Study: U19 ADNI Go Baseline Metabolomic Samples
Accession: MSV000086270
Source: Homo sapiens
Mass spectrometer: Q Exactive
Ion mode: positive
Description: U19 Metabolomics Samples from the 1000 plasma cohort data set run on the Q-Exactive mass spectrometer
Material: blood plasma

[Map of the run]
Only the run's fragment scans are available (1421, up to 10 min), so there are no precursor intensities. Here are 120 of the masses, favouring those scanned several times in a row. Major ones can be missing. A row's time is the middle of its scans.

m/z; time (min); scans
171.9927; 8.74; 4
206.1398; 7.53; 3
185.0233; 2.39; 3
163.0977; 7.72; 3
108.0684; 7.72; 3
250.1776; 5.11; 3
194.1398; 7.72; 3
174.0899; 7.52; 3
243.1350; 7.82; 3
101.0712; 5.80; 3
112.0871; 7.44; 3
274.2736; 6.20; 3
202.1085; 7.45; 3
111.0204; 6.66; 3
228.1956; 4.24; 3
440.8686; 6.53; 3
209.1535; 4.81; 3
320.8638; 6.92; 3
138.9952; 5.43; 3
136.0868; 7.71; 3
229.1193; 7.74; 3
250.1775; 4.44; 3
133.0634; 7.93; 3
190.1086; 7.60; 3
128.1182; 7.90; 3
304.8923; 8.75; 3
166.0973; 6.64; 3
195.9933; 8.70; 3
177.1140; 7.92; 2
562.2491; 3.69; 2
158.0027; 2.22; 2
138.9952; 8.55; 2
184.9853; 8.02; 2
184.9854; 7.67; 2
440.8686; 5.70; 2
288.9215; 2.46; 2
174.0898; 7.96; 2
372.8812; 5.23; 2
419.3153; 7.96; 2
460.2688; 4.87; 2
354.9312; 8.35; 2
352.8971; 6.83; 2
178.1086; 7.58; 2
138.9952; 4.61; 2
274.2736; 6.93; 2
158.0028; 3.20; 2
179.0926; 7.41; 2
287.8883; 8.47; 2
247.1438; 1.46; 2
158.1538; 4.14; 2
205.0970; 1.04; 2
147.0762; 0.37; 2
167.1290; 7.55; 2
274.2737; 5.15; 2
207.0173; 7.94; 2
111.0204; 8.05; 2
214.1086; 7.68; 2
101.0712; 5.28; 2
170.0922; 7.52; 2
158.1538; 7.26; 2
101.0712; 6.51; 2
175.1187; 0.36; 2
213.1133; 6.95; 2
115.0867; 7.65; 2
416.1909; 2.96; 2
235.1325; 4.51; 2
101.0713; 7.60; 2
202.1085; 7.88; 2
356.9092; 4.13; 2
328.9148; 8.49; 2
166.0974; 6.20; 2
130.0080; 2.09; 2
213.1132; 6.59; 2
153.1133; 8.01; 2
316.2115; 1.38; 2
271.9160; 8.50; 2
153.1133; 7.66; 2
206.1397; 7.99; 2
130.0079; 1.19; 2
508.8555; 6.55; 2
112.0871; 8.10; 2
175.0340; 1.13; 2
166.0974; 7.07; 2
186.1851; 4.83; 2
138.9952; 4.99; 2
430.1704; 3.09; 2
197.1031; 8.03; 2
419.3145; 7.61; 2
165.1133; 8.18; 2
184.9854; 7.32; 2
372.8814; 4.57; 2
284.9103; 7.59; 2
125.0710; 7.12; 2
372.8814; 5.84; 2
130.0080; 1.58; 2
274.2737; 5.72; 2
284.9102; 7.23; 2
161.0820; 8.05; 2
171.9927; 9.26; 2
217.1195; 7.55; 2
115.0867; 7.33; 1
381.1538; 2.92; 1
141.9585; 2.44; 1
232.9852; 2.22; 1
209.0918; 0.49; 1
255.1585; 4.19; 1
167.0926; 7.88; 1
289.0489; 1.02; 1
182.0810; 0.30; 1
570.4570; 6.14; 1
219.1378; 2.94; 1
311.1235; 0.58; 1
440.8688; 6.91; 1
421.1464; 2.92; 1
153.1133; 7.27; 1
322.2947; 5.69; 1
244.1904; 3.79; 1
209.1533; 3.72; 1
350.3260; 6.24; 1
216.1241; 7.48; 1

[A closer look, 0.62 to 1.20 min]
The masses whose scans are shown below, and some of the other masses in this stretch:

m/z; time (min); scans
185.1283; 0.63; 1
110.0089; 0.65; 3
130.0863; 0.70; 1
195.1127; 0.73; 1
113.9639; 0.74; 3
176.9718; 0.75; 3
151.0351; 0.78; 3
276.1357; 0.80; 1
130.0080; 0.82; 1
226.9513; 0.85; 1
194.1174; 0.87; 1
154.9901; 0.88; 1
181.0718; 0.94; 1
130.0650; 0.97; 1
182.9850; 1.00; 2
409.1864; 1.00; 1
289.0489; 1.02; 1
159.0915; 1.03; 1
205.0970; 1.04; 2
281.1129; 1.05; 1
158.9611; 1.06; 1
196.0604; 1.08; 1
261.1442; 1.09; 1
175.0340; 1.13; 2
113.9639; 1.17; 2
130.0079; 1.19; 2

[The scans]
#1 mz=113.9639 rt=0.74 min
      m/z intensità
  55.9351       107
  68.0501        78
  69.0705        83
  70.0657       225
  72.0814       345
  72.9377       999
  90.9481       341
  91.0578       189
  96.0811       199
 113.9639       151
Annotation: Probably not a sample metabolite as such: iron adduct ion, FeC2H4NO+. This scan alone may not settle the call. (p = 0.95)

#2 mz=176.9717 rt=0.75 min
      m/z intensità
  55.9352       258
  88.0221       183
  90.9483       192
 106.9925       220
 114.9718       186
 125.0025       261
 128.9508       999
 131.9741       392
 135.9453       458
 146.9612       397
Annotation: Likely inorganic or metal-containing ion. (p = 0.80)

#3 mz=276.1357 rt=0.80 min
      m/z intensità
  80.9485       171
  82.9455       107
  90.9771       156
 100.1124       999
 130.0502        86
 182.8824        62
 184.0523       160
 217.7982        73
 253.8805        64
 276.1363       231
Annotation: Fragments with one fitting formula: 130.0502 C5H8NO3+, 100.1124 C6H14N+.

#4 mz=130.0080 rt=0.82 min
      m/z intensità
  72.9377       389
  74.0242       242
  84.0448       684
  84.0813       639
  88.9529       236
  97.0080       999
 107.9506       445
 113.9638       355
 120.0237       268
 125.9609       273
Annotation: Unassigned.

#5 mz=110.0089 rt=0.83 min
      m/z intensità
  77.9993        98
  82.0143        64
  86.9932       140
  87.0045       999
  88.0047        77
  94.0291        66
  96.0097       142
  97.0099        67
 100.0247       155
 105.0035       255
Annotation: Probably not a sample metabolite as such: magnesium adduct ion, MgC3H4NO2+. (p = 0.94)

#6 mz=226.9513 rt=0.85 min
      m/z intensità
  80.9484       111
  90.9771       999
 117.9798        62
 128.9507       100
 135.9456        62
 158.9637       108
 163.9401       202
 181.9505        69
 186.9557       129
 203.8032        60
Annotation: Likely salt cluster ion. (p = 0.80)

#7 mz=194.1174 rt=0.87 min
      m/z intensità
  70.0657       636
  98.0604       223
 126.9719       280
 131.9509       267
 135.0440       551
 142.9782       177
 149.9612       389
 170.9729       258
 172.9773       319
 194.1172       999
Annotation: Composition C11H16NO2+; not identified further. This scan alone may not settle the call.

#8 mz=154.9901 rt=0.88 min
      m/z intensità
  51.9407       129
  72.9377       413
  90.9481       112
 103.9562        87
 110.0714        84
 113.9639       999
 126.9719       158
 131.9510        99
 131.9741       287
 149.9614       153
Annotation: Likely inorganic or metal-containing ion. (p = 0.80)

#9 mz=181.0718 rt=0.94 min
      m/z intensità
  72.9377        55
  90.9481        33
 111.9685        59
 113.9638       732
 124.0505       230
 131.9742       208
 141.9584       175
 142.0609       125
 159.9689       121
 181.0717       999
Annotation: Composition C7H9N4O2+; not identified further.

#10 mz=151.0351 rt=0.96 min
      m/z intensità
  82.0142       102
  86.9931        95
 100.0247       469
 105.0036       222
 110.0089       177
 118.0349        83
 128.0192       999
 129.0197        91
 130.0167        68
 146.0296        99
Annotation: Probably not a sample metabolite as such: magnesium adduct ion, MgC5H7N2O2+. (p = 0.79)

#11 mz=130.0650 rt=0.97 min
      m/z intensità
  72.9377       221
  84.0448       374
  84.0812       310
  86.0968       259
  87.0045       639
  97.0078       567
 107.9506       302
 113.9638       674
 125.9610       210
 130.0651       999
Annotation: Best ion formula, uncertain: C9H8N+. May be an in-source fragment. Some main peaks are unassigned, so the spectrum may be mixed.

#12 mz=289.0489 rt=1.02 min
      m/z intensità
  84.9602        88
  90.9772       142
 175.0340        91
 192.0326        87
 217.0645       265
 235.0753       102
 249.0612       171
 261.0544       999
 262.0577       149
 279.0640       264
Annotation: Best ion formula, uncertain: C18H9O4+. (p = 0.58).
Peak formulas, by exact mass: 261.0544 = C17H9O3+; 217.0645 = C16H9O+

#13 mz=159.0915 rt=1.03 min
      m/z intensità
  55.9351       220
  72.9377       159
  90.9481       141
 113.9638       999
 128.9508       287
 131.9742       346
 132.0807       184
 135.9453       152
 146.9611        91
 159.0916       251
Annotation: Best ion formula, uncertain: C10H11N2+. Some main peaks are unassigned, so the spectrum may be mixed.

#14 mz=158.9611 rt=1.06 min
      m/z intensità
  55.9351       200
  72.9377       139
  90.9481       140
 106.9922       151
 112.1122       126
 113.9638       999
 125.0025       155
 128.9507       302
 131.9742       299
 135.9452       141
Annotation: Likely inorganic or metal-containing ion. (p = 0.80)

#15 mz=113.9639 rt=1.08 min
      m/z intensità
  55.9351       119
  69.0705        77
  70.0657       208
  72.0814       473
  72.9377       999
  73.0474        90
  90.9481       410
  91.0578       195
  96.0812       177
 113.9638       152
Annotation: Probably not a sample metabolite as such: iron adduct ion, FeC2H4NO+. This scan alone may not settle the call. (p = 0.95)

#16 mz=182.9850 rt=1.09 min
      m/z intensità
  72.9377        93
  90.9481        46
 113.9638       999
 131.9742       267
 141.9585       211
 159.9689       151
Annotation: Likely inorganic or metal-containing ion. (p = 0.80)

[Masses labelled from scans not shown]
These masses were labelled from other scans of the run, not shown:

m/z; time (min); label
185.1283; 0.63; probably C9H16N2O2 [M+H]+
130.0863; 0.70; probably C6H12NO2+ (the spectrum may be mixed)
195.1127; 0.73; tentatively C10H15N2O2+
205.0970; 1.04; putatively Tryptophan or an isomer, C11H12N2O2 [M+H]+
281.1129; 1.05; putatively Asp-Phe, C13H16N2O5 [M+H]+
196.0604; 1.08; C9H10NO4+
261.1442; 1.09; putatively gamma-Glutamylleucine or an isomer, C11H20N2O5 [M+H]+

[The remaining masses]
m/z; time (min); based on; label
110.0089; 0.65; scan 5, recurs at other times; probably a magnesium adduct ion (perhaps background, or a peak's tail)
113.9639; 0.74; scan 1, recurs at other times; probably an iron adduct ion (perhaps background, or a peak's tail)
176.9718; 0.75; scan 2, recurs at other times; probably an inorganic or metal-containing ion (perhaps background, or a peak's tail)
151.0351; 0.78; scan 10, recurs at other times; probably a magnesium adduct ion (perhaps background, or a peak's tail)
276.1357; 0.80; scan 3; unlabelled
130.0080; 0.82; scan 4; unlabelled
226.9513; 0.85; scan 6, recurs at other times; probably a salt cluster ion (perhaps background, or a peak's tail)
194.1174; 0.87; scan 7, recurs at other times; probably C11H16NO2+ (perhaps background, or a peak's tail)
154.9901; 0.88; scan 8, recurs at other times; probably an inorganic or metal-containing ion (perhaps background, or a peak's tail)
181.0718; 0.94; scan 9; probably C7H9N4O2+
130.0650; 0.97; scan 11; tentatively C9H8N+ (the spectrum may be mixed)
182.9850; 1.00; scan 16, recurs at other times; probably an inorganic or metal-containing ion (perhaps background, or a peak's tail)
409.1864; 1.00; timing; probably [2M+H]+ of the molecule that gives 205.0970 (putatively Tryptophan or an isomer)
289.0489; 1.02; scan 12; tentatively C18H9O4+
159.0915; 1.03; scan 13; tentatively C10H11N2+ (the spectrum may be mixed)
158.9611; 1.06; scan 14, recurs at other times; probably an inorganic or metal-containing ion (perhaps background, or a peak's tail)
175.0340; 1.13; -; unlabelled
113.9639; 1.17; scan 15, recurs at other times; probably an iron adduct ion (perhaps background, or a peak's tail)
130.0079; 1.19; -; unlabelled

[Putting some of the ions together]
- At 1.04 min, 2 masses probably come from one molecule, putatively Tryptophan or an isomer (C11H12N2O2): 205.0970 [M+H]+ and 409.1864 [2M+H]+.